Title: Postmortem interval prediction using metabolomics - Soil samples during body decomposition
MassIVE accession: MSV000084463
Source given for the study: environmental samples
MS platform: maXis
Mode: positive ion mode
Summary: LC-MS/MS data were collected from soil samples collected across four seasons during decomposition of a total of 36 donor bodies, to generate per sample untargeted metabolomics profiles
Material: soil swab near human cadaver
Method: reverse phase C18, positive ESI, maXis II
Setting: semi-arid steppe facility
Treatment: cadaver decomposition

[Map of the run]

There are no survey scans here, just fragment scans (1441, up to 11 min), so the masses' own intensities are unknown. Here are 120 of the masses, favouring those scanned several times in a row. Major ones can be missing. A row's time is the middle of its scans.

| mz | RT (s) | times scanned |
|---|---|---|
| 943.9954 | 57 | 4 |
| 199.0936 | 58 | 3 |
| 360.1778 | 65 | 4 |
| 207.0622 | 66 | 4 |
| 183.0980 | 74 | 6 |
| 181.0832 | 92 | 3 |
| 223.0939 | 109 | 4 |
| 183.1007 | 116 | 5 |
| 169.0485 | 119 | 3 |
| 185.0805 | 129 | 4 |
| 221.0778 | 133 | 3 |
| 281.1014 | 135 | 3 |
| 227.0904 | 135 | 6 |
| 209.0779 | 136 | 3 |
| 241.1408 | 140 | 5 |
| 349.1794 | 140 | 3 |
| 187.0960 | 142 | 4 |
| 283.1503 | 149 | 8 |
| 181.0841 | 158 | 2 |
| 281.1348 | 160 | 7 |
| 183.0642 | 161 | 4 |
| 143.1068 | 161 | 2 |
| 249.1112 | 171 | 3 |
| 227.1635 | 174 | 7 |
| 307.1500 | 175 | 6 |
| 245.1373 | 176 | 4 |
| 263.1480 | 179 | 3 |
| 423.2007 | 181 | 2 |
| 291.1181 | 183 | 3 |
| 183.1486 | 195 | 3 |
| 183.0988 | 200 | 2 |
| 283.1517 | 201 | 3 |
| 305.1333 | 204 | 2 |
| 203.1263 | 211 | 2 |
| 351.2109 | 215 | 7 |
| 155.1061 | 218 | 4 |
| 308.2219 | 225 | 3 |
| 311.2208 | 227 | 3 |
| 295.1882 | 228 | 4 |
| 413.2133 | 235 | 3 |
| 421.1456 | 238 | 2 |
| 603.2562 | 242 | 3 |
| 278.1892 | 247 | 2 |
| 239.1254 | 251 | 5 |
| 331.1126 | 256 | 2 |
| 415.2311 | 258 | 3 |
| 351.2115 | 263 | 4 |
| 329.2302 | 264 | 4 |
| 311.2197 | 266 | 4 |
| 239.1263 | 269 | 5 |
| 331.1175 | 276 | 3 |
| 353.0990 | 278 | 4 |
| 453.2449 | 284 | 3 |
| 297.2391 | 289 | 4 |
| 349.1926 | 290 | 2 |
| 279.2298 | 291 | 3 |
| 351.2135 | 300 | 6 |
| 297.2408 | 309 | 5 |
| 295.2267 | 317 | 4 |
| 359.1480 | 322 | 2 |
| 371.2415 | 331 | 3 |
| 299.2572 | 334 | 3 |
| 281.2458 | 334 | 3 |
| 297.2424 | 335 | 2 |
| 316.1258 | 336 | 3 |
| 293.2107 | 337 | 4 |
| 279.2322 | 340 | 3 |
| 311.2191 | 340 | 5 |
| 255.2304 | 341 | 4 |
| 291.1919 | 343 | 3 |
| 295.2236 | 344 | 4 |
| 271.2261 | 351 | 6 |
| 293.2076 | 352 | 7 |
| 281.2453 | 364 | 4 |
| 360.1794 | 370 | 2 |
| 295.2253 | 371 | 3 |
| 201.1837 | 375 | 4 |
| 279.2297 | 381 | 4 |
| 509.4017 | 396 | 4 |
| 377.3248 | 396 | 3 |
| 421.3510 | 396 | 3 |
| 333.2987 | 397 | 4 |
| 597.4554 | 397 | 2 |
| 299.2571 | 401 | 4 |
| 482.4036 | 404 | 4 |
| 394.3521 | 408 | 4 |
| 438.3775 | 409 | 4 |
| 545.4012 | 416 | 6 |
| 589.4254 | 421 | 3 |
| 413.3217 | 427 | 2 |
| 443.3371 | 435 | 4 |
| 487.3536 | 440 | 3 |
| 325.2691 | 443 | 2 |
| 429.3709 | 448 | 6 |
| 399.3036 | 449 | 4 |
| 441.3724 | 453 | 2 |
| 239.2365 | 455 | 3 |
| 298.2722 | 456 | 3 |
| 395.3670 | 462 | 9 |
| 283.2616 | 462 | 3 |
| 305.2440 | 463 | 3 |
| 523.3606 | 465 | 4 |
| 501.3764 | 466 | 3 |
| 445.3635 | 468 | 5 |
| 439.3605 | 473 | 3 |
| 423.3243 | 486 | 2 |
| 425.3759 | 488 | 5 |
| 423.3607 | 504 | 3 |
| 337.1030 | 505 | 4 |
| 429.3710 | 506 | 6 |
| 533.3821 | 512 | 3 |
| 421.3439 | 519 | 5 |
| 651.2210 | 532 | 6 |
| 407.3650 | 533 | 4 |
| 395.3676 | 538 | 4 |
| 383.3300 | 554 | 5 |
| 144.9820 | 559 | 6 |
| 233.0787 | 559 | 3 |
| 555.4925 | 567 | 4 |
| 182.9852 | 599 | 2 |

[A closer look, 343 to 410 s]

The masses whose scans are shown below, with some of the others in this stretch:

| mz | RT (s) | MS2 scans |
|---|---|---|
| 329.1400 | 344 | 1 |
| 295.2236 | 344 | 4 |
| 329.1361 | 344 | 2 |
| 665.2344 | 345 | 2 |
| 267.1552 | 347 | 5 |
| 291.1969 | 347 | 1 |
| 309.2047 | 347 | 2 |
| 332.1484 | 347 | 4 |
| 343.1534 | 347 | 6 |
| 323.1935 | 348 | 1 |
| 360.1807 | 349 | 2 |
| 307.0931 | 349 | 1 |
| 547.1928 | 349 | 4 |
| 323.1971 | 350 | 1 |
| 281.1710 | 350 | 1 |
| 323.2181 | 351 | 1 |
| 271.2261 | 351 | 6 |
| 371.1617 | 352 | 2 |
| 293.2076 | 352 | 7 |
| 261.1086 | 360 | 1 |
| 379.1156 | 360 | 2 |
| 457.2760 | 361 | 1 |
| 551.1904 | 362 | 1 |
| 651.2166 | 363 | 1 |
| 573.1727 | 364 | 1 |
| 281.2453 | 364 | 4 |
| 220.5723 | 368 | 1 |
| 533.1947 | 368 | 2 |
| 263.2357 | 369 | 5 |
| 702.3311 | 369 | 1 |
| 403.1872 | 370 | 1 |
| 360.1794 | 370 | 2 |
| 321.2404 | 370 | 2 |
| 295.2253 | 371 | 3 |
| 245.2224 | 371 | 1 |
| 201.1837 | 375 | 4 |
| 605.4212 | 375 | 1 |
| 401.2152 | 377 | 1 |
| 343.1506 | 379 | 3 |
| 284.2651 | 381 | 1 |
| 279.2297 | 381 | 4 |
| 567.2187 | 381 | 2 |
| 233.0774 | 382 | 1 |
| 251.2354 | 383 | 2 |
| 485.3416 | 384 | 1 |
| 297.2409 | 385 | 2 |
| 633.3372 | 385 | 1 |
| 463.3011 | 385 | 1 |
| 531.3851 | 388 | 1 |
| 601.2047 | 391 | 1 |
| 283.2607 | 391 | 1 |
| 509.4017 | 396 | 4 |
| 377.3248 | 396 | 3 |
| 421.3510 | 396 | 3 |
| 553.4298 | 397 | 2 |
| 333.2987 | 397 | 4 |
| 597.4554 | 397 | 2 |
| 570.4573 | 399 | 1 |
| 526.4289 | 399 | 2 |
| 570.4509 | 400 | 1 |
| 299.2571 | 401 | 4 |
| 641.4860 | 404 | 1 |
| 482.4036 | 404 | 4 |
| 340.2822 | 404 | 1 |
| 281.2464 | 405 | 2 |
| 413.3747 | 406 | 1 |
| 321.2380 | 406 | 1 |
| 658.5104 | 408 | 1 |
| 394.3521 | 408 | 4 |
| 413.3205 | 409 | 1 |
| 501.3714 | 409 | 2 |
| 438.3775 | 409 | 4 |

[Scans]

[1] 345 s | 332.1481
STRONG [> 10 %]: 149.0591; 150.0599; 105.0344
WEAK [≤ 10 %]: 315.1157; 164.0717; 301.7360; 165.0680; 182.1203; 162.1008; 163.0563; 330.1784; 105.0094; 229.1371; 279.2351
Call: The ion is C18H22NO5+. This scan alone may not settle the call. Confidence 0.96.
Peak formulas, by exact mass: m/z 105.0344 C7H5O+; m/z 149.0591 C9H9O2+; m/z 164.0717 C9H10NO2+; m/z 165.0680 C13H9+

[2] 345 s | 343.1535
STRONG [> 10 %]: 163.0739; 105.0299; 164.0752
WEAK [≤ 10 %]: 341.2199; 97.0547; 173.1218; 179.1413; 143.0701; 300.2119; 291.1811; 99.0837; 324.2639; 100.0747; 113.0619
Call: [M+H]+ of C20H22O5; best candidate, uncertain: Di(propylene glycol) dibenzoate, CC(COCC(C)OC(=O)c1ccccc1)OC(=O)c1ccccc1. This scan alone may not settle the call. Confidence 0.59.
Peak formulas, by exact mass: m/z 143.0701 C7H11O3+; m/z 163.0739 C10H11O2+; m/z 179.1413 C12H19O+
Candidates for C20H22O5 [M+H]+, with the chance of each: Di(propylene glycol) dibenzoate, CC(COCC(C)OC(=O)c1ccccc1)OC(=O)c1ccccc1 (0.59); 2-(2-benzoyloxypropoxy)propyl benzoate, CC(COC(=O)c1ccccc1)OCC(C)OC(=O)c1ccccc1 (0.06); 3-(3-benzoyloxypropoxy)propyl benzoate, O=C(OCCCOCCCOC(=O)c1ccccc1)c1ccccc1 (0.06); none of these (0.29)

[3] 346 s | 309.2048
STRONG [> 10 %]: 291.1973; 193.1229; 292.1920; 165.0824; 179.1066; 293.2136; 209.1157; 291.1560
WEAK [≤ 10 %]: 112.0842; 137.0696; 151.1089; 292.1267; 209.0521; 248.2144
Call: C18H29O4+; most likely C18H28O4 as [M+H]+. No structure assigned. Confidence 0.75.
Peak formulas, by exact mass: m/z 179.1066 C11H15O2+; m/z 193.1229 C12H17O2+; m/z 209.1157 C12H17O3+; m/z 291.1973 C18H27O3+
Candidates for C18H28O4 [M+H]+, with the chance of each: C=CCC1OC2OC3(C)CCC4C(C)CCC(C1C)C24OO3 (0.38); none of these (0.62)

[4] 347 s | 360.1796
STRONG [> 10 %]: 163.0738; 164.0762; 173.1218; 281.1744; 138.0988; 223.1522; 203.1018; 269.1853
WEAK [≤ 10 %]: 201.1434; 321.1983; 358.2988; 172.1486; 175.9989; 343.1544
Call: Tentative composition C20H26NO5+. Confidence 0.63.
Peak formulas, by exact mass: m/z 163.0738 C10H11O2+; m/z 343.1544 C20H23O5+

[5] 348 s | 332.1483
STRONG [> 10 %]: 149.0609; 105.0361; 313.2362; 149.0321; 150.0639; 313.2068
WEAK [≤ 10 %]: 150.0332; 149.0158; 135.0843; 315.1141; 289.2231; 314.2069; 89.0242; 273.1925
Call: Tentative composition C18H22NO5+. Confidence 0.66.
Peak formulas, by exact mass: m/z 89.0242 C3H5O3+; m/z 149.0609 C9H9O2+
Candidates for C18H18O5 [M+NH4]+, with the chance of each: Diethylene glycol dibenzoate, O=C(OCCOCCOC(=O)c1ccccc1)c1ccccc1 (0.10); none of these (0.90)

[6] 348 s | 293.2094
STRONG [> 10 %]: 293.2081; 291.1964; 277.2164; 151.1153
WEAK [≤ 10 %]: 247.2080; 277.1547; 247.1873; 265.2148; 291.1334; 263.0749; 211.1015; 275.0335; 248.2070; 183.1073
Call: The ion is C18H29O3+. This scan alone may not settle the call.

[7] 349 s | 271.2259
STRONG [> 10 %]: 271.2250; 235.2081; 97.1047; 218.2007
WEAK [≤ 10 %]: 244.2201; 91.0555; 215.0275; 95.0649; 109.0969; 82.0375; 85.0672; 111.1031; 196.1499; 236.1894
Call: Tentative composition C16H31O3+.

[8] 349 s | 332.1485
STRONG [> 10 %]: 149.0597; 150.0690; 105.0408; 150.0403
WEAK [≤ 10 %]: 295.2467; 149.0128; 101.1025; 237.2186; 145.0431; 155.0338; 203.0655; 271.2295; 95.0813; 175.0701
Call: Tentative composition C18H22NO5+. Confidence 0.59.
Peak formulas, by exact mass: m/z 149.0597 C9H9O2+; m/z 150.0403 C4H8NO5+; m/z 155.0338 C7H7O4+

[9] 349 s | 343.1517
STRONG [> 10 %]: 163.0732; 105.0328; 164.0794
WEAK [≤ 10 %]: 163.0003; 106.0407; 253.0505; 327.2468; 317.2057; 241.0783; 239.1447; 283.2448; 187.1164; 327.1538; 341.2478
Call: The ion is C20H23O5+. This scan alone may not settle the call. Much of the strong signal is not assigned to this ion.

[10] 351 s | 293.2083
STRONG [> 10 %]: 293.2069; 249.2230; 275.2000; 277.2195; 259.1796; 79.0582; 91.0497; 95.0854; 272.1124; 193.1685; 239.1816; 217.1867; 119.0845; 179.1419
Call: Mass differences fit H2O to 275.2000.

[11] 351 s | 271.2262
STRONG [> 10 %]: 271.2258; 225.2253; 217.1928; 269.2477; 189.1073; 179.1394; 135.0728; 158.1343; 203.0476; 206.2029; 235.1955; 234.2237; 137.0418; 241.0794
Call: Tentative composition C16H31O3+. This scan alone may not settle the call. Much of the strong signal is not assigned to this ion.

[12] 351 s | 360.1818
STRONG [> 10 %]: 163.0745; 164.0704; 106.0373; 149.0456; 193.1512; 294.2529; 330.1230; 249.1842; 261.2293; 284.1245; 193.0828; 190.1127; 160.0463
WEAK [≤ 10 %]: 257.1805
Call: The ion is C20H26NO5+. This scan alone may not settle the call. Confidence 0.96.
Peak formulas, by exact mass: m/z 149.0456 C5H9O5+; m/z 163.0745 C10H11O2+; m/z 164.0704 C9H10NO2+

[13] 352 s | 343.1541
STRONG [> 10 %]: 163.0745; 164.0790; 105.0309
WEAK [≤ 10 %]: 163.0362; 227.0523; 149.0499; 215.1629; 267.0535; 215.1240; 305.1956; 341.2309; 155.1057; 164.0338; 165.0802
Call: Likely Di(propylene glycol) dibenzoate, CC(COCC(C)OC(=O)c1ccccc1)OC(=O)c1ccccc1 (C20H22O5, [M+H]+). This scan alone may not settle the call. Confidence 0.74.
Peak formulas, by exact mass: m/z 163.0745 C10H11O2+ (*CC(C)OC(=O)c1ccccc1)
Candidates for C20H22O5 [M+H]+, with the chance of each: Di(propylene glycol) dibenzoate, CC(COCC(C)OC(=O)c1ccccc1)OC(=O)c1ccccc1 (0.74); 2-(2-benzoyloxypropoxy)propyl benzoate, CC(COC(=O)c1ccccc1)OCC(C)OC(=O)c1ccccc1 (0.05); none of these (0.21)

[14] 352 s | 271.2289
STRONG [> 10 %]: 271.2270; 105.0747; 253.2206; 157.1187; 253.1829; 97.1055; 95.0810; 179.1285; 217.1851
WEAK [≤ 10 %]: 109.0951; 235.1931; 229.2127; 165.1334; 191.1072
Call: Tentative composition C16H31O3+. This scan alone may not settle the call.

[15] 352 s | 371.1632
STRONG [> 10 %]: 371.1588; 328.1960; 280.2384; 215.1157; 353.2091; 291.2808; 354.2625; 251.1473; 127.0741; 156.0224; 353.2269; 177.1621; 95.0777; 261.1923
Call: Unassigned.

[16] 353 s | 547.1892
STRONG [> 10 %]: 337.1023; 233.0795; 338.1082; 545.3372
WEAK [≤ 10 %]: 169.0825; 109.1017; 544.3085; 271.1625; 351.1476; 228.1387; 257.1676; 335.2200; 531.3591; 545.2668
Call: Fragments with one fitting formula: 109.1017 C8H13+.

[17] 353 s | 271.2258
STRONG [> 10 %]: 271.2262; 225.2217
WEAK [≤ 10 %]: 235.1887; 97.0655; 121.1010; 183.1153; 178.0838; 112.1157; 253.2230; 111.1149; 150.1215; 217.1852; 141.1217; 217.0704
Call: Tentative composition C16H31O3+. This scan alone may not settle the call.

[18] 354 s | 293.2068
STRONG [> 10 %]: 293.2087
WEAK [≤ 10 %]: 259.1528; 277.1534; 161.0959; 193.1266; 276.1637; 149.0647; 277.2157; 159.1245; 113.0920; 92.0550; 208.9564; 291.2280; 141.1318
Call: Tentative composition C18H29O3+. This scan alone may not settle the call.

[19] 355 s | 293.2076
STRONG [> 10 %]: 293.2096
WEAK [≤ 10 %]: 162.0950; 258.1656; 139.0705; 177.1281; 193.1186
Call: Tentative composition C18H29O3+. This scan alone may not settle the call.

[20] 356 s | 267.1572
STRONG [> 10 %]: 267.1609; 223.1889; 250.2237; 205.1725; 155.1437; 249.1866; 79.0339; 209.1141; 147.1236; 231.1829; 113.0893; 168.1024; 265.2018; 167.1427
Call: Mass differences fit HCl to 231.1829. Fragments with one fitting formula: 147.1236 C5H15N4O+.

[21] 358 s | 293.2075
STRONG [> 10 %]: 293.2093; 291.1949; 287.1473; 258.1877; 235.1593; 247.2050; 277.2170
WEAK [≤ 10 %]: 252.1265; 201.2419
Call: Tentative composition C18H29O3+. This scan alone may not settle the call.

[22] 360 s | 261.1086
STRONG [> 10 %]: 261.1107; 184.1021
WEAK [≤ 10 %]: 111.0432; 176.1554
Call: Tentative composition C13H18NaO4+. This ion alone may not settle the call.

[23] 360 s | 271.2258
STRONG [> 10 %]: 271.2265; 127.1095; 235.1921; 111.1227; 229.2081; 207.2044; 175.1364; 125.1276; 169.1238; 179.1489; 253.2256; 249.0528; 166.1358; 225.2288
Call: Tentative composition C16H31O3+. This scan alone may not settle the call. Much of the strong signal is not assigned to this ion.

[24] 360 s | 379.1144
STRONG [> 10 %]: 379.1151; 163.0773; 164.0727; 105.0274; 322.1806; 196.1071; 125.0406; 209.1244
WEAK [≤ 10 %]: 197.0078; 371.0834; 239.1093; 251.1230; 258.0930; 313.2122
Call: Tentative composition C20H20NaO6+. This scan alone may not settle the call.

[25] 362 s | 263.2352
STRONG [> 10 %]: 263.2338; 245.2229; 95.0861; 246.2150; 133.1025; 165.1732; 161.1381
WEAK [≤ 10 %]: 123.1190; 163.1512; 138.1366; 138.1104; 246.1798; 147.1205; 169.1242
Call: Tentative composition C18H31O+.

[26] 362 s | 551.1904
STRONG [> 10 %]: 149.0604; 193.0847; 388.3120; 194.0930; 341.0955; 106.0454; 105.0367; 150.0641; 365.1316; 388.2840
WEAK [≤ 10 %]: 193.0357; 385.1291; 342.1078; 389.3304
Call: C30H31O10+; most likely C30H30O10 as [M+H]+. No structure assigned. This scan alone may not settle the call. Confidence 0.91.
Peak formulas, by exact mass: m/z 149.0604 C9H9O2+; m/z 193.0357 C6H9O7+; m/z 193.0847 C11H13O3+; m/z 385.1291 C21H21O7+
Candidates for C30H30O10 [M+H]+, with the chance of each: O=C(OCCOCCOC(=O)c1ccccc1C(=O)OCCOCCOC(=O)c1ccccc1)c1ccccc1 (in silico) (0.19); none of these (0.81)

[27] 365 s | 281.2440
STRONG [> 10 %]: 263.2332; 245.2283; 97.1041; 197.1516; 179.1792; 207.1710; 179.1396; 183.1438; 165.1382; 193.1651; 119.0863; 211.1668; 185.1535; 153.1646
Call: The ion is C18H33O2+. This scan alone may not settle the call.

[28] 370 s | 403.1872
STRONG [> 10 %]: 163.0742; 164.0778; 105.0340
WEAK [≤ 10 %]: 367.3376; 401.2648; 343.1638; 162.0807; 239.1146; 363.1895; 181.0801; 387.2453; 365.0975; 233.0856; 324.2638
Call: Tentative composition C21H27N2O6+. Confidence 0.73.
Peak formulas, by exact mass: m/z 105.0340 C7H5O+; m/z 163.0742 C10H11O2+; m/z 181.0801 C5H13N2O5+; m/z 343.1638 C19H23N2O4+

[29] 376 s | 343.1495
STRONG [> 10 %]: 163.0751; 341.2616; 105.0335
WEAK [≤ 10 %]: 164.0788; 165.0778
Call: Likely Di(propylene glycol) dibenzoate, CC(COCC(C)OC(=O)c1ccccc1)OC(=O)c1ccccc1 (C20H22O5, [M+H]+). This scan alone may not settle the call. Confidence 0.76.
Peak formulas, by exact mass: m/z 105.0335 C7H5O+ benzoyl; m/z 163.0751 C10H11O2+ (*CC(C)OC(=O)c1ccccc1)
Candidates for C20H22O5 [M+H]+, with the chance of each: Di(propylene glycol) dibenzoate, CC(COCC(C)OC(=O)c1ccccc1)OC(=O)c1ccccc1 (0.76); 2-(2-benzoyloxypropoxy)propyl benzoate, CC(COC(=O)c1ccccc1)OCC(C)OC(=O)c1ccccc1 (0.04); none of these (0.20)

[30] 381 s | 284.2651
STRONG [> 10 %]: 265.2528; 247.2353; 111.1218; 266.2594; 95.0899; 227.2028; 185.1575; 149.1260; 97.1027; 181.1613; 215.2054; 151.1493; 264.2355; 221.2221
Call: No confident match or formula.

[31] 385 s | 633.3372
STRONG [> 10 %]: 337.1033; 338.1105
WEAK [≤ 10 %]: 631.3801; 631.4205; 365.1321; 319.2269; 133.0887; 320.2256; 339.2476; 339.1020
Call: Tentative composition C36H50NaO8+. Confidence 0.67.

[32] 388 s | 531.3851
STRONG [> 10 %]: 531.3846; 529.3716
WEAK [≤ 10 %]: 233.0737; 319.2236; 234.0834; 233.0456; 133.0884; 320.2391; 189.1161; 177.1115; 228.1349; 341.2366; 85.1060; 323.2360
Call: Tentative composition C27H56NaO8+. This ion alone may not settle the call.

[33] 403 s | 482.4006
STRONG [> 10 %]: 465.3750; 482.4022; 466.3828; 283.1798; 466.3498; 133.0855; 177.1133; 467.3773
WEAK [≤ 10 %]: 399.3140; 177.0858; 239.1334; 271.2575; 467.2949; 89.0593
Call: C25H56NO7+; most likely C25H52O7 as [M+NH4]+. No structure assigned. This scan alone may not settle the call. Confidence 0.84.
Peak formulas, by exact mass: m/z 465.3750 C25H53O7+; m/z 482.4022 precursor
Candidates for C25H52O7 [M+NH4]+, with the chance of each: CCCCCCCCCCCCCOCCOCCOCCOCCOCCOCCO (0.27); CC(C)CCCCCCCCCCOCCOCCOCCOCCOCCOCCO (0.12); none of these (0.61)

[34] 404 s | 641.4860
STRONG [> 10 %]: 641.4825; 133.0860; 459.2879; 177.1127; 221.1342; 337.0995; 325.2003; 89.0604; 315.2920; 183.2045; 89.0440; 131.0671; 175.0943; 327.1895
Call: Tentative composition C33H69O11+. This scan alone may not settle the call.

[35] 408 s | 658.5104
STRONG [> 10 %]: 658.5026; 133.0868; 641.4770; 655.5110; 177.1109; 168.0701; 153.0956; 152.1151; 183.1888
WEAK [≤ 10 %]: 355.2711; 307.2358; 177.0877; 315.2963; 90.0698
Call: Tentative composition C33H72NO11+. This scan alone may not settle the call.

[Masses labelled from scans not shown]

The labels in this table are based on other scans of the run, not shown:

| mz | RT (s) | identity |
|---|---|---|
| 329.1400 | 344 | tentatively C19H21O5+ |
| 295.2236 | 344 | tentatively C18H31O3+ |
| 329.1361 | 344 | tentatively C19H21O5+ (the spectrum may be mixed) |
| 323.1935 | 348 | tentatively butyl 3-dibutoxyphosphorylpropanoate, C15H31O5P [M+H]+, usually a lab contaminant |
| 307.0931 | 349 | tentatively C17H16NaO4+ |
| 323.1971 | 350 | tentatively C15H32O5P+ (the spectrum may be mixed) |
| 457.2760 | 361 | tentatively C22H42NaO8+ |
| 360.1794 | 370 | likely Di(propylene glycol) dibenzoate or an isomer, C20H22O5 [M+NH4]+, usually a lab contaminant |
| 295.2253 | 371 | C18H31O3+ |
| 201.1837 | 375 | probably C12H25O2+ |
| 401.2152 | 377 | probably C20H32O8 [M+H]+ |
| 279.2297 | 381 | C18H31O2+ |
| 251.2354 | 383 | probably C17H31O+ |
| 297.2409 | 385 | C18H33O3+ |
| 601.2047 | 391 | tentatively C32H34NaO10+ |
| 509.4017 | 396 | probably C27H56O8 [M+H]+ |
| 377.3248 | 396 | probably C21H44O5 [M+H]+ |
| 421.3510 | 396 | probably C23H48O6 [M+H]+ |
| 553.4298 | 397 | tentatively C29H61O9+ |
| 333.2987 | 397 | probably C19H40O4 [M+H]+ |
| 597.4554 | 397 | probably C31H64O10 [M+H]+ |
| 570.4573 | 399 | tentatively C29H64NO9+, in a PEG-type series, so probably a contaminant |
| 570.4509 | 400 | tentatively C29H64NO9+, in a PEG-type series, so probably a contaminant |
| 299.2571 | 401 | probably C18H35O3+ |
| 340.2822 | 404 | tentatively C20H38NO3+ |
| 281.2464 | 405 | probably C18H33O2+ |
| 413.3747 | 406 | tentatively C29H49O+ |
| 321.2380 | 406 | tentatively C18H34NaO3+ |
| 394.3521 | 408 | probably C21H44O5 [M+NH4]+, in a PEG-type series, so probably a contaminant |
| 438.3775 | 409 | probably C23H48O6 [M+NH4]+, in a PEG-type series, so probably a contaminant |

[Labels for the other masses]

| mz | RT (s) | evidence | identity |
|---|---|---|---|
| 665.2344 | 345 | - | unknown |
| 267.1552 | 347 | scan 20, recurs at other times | unknown (perhaps background, or a peak's tail) |
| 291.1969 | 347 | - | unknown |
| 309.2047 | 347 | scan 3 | probably C18H28O4 [M+H]+ |
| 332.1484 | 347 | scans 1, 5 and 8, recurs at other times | probably C18H22NO5+ (perhaps background, or a peak's tail) |
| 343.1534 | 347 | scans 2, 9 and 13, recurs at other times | likely Di(propylene glycol) dibenzoate, C20H22O5 [M+H]+, usually a lab contaminant (perhaps background, or a peak's tail) |
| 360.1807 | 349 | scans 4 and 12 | tentatively C20H26NO5+ |
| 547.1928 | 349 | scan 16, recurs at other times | unknown (perhaps background, or a peak's tail) |
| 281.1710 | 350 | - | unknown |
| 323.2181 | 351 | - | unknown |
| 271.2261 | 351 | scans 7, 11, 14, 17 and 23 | tentatively C16H31O3+ |
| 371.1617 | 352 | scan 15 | unknown |
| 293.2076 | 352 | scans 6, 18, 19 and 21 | probably C18H29O3+ |
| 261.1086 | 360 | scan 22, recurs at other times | tentatively C13H18NaO4+ (perhaps background, or a peak's tail) |
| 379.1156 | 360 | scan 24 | tentatively C20H20NaO6+ |
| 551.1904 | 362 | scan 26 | probably C30H30O10 [M+H]+ |
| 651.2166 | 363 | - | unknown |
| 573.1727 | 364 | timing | probably [M+Na]+ of the molecule that gives 551.1904 (C30H30O10) |
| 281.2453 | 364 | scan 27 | probably C18H33O2+ |
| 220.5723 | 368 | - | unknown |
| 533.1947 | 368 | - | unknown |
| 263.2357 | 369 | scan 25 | tentatively C18H31O+ |
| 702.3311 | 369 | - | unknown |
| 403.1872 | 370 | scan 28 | tentatively C21H27N2O6+ |
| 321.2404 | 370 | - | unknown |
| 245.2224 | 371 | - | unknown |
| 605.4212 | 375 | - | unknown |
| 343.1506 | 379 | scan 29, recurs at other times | likely Di(propylene glycol) dibenzoate, C20H22O5 [M+H]+, usually a lab contaminant (perhaps background, or a peak's tail) |
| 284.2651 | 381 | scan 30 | unknown |
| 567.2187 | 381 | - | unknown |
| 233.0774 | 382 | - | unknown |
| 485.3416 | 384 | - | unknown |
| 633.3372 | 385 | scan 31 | tentatively C36H50NaO8+ |
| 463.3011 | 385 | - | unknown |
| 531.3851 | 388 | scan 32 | tentatively C27H56NaO8+ |
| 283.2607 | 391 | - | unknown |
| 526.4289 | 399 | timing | probably [M+NH4]+ of the molecule that gives 509.4017 (C27H56O8) |
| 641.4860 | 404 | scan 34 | tentatively C33H69O11+ |
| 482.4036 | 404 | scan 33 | probably C25H52O7 [M+NH4]+, in a PEG-type series, so probably a contaminant |
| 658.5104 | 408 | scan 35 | tentatively C33H72NO11+ |
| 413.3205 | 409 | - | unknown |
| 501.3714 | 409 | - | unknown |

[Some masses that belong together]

- At 362 s, 2 masses probably come from one molecule, C30H30O10: 551.1904 [M+H]+ and 573.1727 [M+Na]+.
- At 396 s, 2 masses probably come from one molecule, C27H56O8: 509.4017 [M+H]+ and 526.4289 [M+NH4]+.